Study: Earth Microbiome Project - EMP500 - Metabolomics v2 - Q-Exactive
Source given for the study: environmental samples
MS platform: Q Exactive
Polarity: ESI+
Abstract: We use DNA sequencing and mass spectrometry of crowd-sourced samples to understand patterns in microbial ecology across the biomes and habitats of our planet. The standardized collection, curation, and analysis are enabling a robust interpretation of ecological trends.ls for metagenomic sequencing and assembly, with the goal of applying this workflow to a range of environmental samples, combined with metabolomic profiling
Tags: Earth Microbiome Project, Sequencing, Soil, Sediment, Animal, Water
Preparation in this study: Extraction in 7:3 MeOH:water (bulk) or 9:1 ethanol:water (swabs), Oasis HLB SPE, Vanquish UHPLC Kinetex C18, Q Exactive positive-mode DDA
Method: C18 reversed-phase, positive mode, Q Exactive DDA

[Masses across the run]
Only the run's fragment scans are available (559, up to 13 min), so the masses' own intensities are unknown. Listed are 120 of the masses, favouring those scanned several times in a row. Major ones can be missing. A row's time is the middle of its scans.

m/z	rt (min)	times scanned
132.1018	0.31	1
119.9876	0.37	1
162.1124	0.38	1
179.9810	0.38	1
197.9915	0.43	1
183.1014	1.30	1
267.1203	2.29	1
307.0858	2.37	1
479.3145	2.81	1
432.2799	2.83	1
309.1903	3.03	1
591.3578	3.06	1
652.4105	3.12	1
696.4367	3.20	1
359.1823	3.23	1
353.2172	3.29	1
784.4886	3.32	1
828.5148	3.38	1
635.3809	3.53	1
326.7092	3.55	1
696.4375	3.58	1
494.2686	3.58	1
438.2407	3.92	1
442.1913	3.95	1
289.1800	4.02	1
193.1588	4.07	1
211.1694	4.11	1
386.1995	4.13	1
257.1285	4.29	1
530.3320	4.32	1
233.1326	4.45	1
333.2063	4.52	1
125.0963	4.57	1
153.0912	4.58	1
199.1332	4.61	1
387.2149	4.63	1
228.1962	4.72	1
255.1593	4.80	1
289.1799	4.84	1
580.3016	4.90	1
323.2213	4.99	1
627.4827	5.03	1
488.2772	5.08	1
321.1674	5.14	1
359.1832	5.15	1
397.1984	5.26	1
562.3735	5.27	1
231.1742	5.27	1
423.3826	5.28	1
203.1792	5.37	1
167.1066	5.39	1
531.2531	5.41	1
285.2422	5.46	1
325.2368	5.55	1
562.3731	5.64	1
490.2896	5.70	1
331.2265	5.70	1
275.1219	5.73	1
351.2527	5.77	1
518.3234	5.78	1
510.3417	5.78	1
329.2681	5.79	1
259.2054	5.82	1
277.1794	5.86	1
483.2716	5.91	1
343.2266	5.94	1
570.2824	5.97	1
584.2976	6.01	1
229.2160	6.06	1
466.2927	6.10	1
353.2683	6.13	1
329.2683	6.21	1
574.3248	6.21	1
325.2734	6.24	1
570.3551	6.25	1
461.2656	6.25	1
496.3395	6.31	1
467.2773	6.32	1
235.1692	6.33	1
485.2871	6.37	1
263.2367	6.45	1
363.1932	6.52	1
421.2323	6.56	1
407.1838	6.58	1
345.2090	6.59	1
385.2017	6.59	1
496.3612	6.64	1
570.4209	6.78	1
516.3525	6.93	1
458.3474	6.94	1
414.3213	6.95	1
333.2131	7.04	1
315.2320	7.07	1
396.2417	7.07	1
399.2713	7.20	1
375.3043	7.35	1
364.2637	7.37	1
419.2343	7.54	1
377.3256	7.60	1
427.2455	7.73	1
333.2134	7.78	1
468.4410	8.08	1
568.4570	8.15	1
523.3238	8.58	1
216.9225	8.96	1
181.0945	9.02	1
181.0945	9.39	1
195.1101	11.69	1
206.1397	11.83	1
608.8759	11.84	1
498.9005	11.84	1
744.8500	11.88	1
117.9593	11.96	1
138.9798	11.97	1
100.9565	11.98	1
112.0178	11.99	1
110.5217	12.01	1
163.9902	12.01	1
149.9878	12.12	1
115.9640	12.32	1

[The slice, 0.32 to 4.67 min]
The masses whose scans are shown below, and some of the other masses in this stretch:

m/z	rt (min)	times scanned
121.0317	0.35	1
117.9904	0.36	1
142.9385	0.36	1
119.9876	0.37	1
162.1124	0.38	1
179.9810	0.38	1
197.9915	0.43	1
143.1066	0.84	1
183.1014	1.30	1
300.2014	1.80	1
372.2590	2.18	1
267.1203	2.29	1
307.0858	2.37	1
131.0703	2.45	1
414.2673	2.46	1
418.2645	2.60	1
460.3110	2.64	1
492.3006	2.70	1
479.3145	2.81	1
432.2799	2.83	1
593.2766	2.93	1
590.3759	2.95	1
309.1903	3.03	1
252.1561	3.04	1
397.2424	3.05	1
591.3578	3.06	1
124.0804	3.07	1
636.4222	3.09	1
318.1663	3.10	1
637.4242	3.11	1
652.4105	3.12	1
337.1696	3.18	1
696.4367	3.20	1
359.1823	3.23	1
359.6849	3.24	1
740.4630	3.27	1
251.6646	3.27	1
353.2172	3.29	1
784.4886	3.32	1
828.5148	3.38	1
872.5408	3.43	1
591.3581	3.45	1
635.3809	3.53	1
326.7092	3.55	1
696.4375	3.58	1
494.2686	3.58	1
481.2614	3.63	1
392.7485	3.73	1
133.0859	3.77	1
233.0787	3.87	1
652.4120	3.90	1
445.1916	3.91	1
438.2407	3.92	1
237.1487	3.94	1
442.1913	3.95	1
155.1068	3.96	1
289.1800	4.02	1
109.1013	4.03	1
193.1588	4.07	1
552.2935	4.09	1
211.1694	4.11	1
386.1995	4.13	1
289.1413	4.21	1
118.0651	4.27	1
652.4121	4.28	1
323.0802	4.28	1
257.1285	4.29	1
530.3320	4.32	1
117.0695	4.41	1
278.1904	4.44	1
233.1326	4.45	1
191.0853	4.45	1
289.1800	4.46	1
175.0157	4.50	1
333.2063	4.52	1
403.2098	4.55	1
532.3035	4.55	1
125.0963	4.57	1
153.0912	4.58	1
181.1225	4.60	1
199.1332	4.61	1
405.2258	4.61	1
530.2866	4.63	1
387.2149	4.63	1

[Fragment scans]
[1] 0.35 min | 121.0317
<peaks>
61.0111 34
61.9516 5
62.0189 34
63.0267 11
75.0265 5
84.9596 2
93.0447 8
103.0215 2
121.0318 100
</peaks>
Ion C4H9O2S+, likely [M+H]+ of C4H8O2S; structure open. Estimated probability 0.95. Class: Carboxylic acids and derivatives.
Peak assignments:
61.0111 C2H5S+
63.0267 C2H7S+
75.0265 C3H7S+
103.0215 C4H7OS+
121.0318 precursor

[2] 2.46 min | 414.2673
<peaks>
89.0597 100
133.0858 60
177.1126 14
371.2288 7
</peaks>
The ion is C18H40NO9+. Estimated probability 0.99. Class: Organooxygen compounds.
Chance of each structure:
C=COCCOCCOCCOCCOCCOCCOCCOCCO as [M+NH4]+: 45%
NCCOCCOCCOCCOCCOCCOCCOCCOCCO as [M+H]+: 21%
CCCC(=O)OCCOCCOCCOCCOCCOCCOCCO as [M+NH4]+: 4%
other: 30%
Peak assignments:
89.0597 C4H9O2+
133.0858 C6H13O3+
177.1126 C8H17O4+
371.2288 C16H35O9+

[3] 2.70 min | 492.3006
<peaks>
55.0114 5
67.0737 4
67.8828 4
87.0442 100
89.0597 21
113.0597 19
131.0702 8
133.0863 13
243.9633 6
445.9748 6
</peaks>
[M+NH4]+ of C20H42O12; a weak lead is OCCOCCOCCOCCOCCOOCCOCCOCCOCCOCCO or something close to it. Estimated probability 0.52. Class: Organooxygen compounds.
Chance of each structure for C20H42O12 [M+NH4]+:
OCCOCCOCCOCCOCCOOCCOCCOCCOCCOCCO: 19%
other: 81%
Peak assignments:
87.0442 C4H7O2+
89.0597 C4H9O2+
113.0597 C6H9O2+
131.0702 C6H11O3+
133.0863 C6H13O3+

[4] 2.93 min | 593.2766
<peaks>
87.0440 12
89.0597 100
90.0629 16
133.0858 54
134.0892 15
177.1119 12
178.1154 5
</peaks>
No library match. No formula scored well. By mass alone: 133.0858 C6H13O3+, 89.0597 C4H9O2+, 87.0440 C4H7O2+. Possible markers: 133.0858 (polyethylene glycol unit), 89.0597 (polyethylene glycol unit).

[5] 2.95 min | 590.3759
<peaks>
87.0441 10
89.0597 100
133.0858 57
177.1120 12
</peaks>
Ion C26H56NO13+, likely [M+NH4]+ of C26H52O13; structure open. Estimated probability 0.95.
Chance of each structure:
CC(C)(C)OC(=O)COCCOCCOCCOCCOCCOCCOCCOCCOCCOCCO as [M+NH4]+: 19%
NCCOCCOCCOCCOCCOCCOCCOCCOCCOCCOCCOCCOCCO as [M+H]+: 7%
CCOCCOCCOCCOCCOCCOCCOCCOCCOCCOCCOCCC(=O)OC as [M+NH4]+: 5%
OCCOCCOCCOCCOCCOCCNCCOCCOCCOCCOCCOCCOCCO as [M+H]+: 4%
C1COCCOCCOCCOCCOCCOCCOCCOCCOCCOCCOCCOCCO1 as [M+NH4]+: 4%
other: 61%
Peak assignments:
87.0441 C4H7O2+
89.0597 C4H9O2+
133.0858 C6H13O3+
177.1120 C8H17O4+

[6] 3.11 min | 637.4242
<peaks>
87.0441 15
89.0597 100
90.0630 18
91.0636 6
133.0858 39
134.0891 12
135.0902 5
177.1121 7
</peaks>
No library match. No formula scored well. By mass alone: 133.0858 C6H13O3+, 89.0597 C4H9O2+, 87.0441 C4H7O2+. Possible markers: 133.0858 (polyethylene glycol unit), 89.0597 (polyethylene glycol unit).

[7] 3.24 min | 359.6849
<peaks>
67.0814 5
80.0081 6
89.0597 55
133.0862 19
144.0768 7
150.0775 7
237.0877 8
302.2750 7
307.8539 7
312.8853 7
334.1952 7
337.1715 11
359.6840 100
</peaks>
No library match. No formula scored well. By mass alone: 150.0775 C6H8N5+, 144.0768 C5H10N3O2+, 133.0862 C6H13O3+, 89.0597 C4H9O2+. Possible markers: 133.0862 (polyethylene glycol unit), 89.0597 (polyethylene glycol unit).

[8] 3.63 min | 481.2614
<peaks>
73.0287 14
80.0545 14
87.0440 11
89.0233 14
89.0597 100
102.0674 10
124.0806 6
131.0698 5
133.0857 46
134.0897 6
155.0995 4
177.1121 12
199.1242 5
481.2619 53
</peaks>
[M+Na]+ of C20H42O11; best candidate, uncertain: decaethylene glycol, OCCOCCOCCOCCOCCOCCOCCOCCOCCOCCO. Estimated probability 0.64.
Chance of each structure for C20H42O11 [M+Na]+:
decaethylene glycol, OCCOCCOCCOCCOCCOCCOCCOCCOCCOCCO: 64%
other: 36%
Peak assignments:
73.0287 C3H5O2+
87.0440 C4H7O2+
89.0233 C3H5O3+
89.0597 C4H9O2+
131.0698 C6H11O3+
133.0857 C6H13O3+
177.1121 C8H17O4+
481.2619 precursor

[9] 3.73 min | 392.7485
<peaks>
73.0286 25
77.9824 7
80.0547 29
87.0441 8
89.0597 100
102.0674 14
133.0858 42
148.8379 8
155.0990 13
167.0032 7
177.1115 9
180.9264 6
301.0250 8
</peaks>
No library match. No formula scored well. By mass alone: 133.0858 C6H13O3+, 89.0597 C4H9O2+, 87.0441 C4H7O2+, 73.0286 C3H5O2+. Possible markers: 133.0858 (polyethylene glycol unit), 89.0597 (polyethylene glycol unit).

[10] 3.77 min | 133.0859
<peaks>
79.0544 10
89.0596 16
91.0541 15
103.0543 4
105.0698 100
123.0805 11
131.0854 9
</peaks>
The ion is C6H13O3+. May be an in-source fragment.

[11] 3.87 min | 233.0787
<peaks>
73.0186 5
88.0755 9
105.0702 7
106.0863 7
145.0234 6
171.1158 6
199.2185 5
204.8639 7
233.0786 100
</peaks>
Tentative composition C11H14NaO4+. A better scan would help confirm this.

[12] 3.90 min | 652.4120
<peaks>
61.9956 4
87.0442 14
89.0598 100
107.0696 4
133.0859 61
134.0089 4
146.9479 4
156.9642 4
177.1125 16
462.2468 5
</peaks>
Likely HO-PEG14-OH, OCCOCCOCCOCCOCCOCCOCCOCCOCCOCCOCCOCCOCCOCCO (C28H58O15, [M+NH4]+). Estimated probability 0.85. Class: Organooxygen compounds.
Chance of each structure for C28H58O15 [M+NH4]+:
HO-PEG14-OH, OCCOCCOCCOCCOCCOCCOCCOCCOCCOCCOCCOCCOCCOCCO: 85%
other: 15%
Peak assignments:
87.0442 C4H7O2+
89.0598 C4H9O2+
107.0696 C4H11O3+
133.0859 C6H13O3+
177.1125 C8H17O4+

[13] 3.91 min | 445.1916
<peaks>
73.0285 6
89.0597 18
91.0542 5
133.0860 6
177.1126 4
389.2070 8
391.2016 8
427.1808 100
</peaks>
C17H33O13+ fits the precursor's mass; [M+H]+ of C17H32O13. Structure not assigned.
Peak assignments:
73.0285 C3H5O2+
89.0597 C4H9O2+
91.0542 C7H7+
133.0860 C6H13O3+
177.1126 C8H17O4+
427.1808 C17H31O12+

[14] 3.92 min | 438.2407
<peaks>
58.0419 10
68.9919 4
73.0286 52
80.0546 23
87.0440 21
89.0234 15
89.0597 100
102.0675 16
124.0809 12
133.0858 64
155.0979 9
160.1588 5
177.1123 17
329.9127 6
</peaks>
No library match. No formula scored well. By mass alone: 133.0858 C6H13O3+, 89.0597 C4H9O2+, 89.0234 C3H5O3+, 87.0440 C4H7O2+, 73.0286 C3H5O2+. Possible markers: 133.0858 (polyethylene glycol unit), 89.0597 (polyethylene glycol unit).

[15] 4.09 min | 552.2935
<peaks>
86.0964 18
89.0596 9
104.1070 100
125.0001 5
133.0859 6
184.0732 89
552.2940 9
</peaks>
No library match. Candidate ion formulas, none certain: C25H47NO10P+ 0.63; C30H43NNaO7+ 0.28; C27H47KNO8+ 0.08. If C25H47NO10P+: fragment formulas: 184.0732 C5H15NO4P+, 133.0859 C6H13O3+, 125.0001 C2H6O4P+, 104.1070 C5H14NO+, 89.0596 C4H9O2+, 86.0964 C5H12N+.

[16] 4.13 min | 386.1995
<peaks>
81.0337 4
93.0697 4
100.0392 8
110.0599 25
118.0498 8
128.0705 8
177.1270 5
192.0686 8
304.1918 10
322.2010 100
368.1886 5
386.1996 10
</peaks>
C19H32NO5S+ fits the precursor's mass; [M+H]+ of C19H31NO5S. Structure not assigned.
Peak assignments:
81.0337 C5H5O+
93.0697 C7H9+
100.0392 C4H6NO2+
110.0599 C6H8NO+
118.0498 C4H8NO3+
128.0705 C6H10NO2+
177.1270 C12H17O+
192.0686 C7H14NO3S+
304.1918 C18H26NO3+
322.2010 C18H28NO4+
368.1886 C19H30NO4S+
386.1996 precursor

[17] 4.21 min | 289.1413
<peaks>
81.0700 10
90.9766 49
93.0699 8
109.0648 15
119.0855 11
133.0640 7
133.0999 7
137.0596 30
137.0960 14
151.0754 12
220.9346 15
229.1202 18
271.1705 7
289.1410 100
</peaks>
Tentative composition C15H22NaO4+. Another ion of the same compound would help confirm this. Estimated probability 0.82.
Peak assignments:
81.0700 C6H9+
93.0699 C7H9+
109.0648 C7H9O+
119.0855 C9H11+
133.0640 C9H9O+
137.0596 C8H9O2+
137.0960 C9H13O+
151.0754 C9H11O2+
229.1202 C13H18NaO2+
289.1410 precursor

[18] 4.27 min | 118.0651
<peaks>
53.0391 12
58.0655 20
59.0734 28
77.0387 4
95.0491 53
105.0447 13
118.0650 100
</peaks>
Tentative composition C8H8N+.

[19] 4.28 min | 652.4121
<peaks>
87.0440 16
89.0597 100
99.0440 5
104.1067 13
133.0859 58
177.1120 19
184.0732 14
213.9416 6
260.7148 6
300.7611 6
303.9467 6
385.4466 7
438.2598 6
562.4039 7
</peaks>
[M+NH4]+ of C28H58O15; best candidate, uncertain: HO-PEG14-OH, OCCOCCOCCOCCOCCOCCOCCOCCOCCOCCOCCOCCOCCOCCO. Estimated probability 0.60. Class: Organooxygen compounds.
Chance of each structure for C28H58O15 [M+NH4]+:
HO-PEG14-OH, OCCOCCOCCOCCOCCOCCOCCOCCOCCOCCOCCOCCOCCOCCO: 60%
other: 40%
Peak assignments:
87.0440 C4H7O2+
89.0597 C4H9O2+
99.0440 C5H7O2+
133.0859 C6H13O3+
177.1120 C8H17O4+

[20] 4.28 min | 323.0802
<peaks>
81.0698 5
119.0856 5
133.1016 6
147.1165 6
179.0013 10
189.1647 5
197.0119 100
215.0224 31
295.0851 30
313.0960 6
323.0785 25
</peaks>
Likely metal adduct ion. Estimated probability 0.71.

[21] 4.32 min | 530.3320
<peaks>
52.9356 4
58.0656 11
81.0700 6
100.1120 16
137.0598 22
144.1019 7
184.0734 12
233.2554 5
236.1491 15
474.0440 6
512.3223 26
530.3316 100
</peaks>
C27H48NO9+ fits the precursor's mass; [M+H]+ of C27H47NO9. Structure not assigned.
Peak assignments:
58.0656 C3H8N+
81.0700 C6H9+
100.1120 C6H14N+
137.0598 C8H9O2+
144.1019 C7H14NO2+
236.1491 C10H22NO5+
512.3223 C27H46NO8+
530.3316 precursor

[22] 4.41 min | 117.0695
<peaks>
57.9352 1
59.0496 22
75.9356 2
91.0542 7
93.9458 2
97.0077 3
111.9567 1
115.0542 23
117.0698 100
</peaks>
The ion is C9H9+. A better scan would help confirm this.

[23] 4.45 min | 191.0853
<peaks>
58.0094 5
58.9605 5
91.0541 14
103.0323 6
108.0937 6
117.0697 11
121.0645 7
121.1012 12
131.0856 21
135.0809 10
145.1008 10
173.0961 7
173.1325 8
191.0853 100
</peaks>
The ion is C15H11+. May be an in-source fragment.

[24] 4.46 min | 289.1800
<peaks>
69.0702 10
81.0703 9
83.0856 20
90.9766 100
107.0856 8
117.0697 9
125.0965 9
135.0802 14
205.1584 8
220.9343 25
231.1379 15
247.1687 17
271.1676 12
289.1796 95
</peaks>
The ion is C18H25O3+.

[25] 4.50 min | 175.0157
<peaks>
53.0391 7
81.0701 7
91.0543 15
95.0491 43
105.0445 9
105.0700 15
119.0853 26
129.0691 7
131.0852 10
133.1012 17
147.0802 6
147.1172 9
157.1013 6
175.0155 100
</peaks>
Tentative composition C8H8KO2+. Another ion of the same compound would help confirm this.

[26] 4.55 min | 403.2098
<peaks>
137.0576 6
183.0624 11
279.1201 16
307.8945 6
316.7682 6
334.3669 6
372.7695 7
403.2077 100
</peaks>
Tentative composition C21H32NaO6+. A better scan would help confirm this. Estimated probability 0.51.
Peak assignments:
137.0576 C6H10NaO2+
183.0624 C7H12NaO4+
279.1201 C13H20NaO5+
403.2077 precursor

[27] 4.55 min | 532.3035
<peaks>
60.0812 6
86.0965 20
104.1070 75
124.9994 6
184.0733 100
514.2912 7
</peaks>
Probably PC 18:3, C26H46NO8P, as [M+H]+. Estimated probability 0.74.
Peak assignments:
60.0812 C3H10N+
86.0965 C5H12N+
104.1070 C5H14NO+
124.9994 C2H6O4P+
184.0733 C5H15NO4P+
514.2912 C26H45NO7P+

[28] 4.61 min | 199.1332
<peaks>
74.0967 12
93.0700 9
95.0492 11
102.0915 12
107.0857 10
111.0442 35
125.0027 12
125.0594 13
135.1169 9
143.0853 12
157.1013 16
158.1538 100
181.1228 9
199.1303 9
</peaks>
Ion C11H19O3+, likely [M+H]+ of C11H18O3; structure open.

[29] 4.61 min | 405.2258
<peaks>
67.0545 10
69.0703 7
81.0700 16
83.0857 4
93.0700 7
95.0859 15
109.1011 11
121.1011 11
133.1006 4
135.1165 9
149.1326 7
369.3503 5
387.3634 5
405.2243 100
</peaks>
Tentative composition C21H34NaO6+. Another ion of the same compound would help confirm this. Estimated probability 0.50.
Peak assignments:
67.0545 C5H7+
69.0703 C5H9+
81.0700 C6H9+
83.0857 C6H11+
93.0700 C7H9+
95.0859 C7H11+
109.1011 C8H13+
121.1011 C9H13+
133.1006 C10H13+
135.1165 C10H15+
149.1326 C11H17+
405.2243 precursor

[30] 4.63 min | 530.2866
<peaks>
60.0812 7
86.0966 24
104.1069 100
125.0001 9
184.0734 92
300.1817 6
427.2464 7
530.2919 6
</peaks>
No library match. Candidate ion formulas, none certain: C26H45NO8P+ 0.86; C31H41NNaO5+ 0.09. Top candidate: [M+H]+ of C26H44NO8P. If C26H45NO8P+: assigned product ions: 184.0734 C5H15NO4P+, 125.0001 C2H6O4P+, 104.1069 C5H14NO+, 86.0966 C5H12N+, 60.0812 C3H10N+.

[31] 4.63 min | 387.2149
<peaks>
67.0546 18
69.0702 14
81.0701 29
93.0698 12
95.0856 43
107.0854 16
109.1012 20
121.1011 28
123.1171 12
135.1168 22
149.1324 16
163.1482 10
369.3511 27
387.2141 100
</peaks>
Tentative composition C21H32NaO5+. Another ion of the same compound would help confirm this. Estimated probability 0.69.
Peak assignments:
67.0546 C5H7+
69.0702 C5H9+
81.0701 C6H9+
93.0698 C7H9+
95.0856 C7H11+
107.0854 C8H11+
109.1012 C8H13+
121.1011 C9H13+
123.1171 C9H15+
135.1168 C10H15+
149.1324 C11H17+
163.1482 C12H19+
387.2141 precursor

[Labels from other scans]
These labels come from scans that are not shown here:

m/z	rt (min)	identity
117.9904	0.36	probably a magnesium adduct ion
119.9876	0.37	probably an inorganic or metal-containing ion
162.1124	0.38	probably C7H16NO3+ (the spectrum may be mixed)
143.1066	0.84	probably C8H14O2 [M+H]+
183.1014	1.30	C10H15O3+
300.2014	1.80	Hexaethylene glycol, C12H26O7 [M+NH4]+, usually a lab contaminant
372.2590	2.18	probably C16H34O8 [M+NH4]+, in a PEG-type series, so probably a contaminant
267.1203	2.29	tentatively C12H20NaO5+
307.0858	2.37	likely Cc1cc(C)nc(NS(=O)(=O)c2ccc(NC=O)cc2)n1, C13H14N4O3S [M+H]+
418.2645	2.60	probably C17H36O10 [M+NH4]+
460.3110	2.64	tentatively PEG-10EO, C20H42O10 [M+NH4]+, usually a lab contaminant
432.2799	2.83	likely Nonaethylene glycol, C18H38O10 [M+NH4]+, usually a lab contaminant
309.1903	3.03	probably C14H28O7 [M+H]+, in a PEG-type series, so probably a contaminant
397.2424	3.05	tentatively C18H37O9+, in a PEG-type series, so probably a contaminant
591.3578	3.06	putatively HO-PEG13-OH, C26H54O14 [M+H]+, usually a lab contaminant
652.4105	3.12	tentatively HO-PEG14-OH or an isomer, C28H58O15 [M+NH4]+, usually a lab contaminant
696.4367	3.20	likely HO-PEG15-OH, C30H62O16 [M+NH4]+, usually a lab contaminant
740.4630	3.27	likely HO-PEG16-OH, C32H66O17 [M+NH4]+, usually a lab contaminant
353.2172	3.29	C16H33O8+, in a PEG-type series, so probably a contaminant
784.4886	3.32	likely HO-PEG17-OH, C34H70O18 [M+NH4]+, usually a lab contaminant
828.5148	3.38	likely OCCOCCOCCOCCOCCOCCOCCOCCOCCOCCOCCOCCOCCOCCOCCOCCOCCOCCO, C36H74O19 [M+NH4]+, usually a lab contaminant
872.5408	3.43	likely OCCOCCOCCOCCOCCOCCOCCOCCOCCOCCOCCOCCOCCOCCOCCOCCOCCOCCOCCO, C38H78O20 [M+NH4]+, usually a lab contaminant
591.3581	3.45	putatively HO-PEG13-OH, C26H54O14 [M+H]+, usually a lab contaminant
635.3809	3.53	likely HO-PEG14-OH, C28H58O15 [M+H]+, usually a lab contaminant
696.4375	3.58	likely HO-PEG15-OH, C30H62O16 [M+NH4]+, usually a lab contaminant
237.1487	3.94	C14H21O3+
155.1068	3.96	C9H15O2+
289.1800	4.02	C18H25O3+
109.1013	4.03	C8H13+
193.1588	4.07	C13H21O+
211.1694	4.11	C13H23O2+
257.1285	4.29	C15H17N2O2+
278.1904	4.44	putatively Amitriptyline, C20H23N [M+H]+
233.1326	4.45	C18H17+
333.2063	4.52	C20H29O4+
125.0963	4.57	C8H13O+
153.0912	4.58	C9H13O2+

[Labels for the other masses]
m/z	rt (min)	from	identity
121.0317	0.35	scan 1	probably C4H8O2S [M+H]+
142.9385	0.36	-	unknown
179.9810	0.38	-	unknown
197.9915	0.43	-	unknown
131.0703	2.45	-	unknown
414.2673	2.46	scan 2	C18H40NO9+
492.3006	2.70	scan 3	tentatively OCCOCCOCCOCCOCCOOCCOCCOCCOCCOCCO or an isomer, C20H42O12 [M+NH4]+, usually a lab contaminant
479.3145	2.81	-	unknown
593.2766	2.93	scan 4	unknown
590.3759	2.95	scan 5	probably C26H52O13 [M+NH4]+
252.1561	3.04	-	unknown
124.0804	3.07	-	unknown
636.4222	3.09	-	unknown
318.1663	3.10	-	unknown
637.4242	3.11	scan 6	unknown
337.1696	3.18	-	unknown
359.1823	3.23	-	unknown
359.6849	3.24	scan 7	unknown
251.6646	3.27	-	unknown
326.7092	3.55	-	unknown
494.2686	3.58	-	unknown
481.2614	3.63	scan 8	tentatively decaethylene glycol, C20H42O11 [M+Na]+, usually a lab contaminant
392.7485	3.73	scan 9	unknown
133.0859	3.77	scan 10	probably C6H13O3+
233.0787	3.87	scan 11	tentatively C11H14NaO4+
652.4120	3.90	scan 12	likely HO-PEG14-OH, C28H58O15 [M+NH4]+, usually a lab contaminant
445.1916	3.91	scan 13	probably C17H32O13 [M+H]+
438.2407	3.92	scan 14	unknown
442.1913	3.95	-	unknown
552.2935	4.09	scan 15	unknown
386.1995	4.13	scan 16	probably C19H31NO5S [M+H]+
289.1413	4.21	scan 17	tentatively C15H22NaO4+
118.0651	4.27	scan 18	tentatively C8H8N+
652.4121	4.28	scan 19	tentatively HO-PEG14-OH, C28H58O15 [M+NH4]+, usually a lab contaminant
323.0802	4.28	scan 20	probably a metal adduct ion
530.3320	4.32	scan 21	probably C27H47NO9 [M+H]+
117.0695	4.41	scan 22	probably C9H9+
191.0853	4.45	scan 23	probably C15H11+
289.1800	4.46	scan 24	probably C18H25O3+
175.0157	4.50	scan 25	tentatively C8H8KO2+
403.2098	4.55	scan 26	tentatively C21H32NaO6+
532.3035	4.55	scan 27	likely PC 18:3, C26H46NO8P [M+H]+
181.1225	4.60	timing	probably [M+H-H2O]+ of the molecule that gives 199.1332 (C11H18O3)
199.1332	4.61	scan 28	probably C11H18O3 [M+H]+
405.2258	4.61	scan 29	tentatively C21H34NaO6+
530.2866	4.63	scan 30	unknown
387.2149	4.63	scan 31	tentatively C21H32NaO5+

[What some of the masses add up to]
- At 4.61 min, 2 masses probably come from one molecule, C11H18O3: 199.1332 [M+H]+ and 181.1225 [M+H-H2O]+.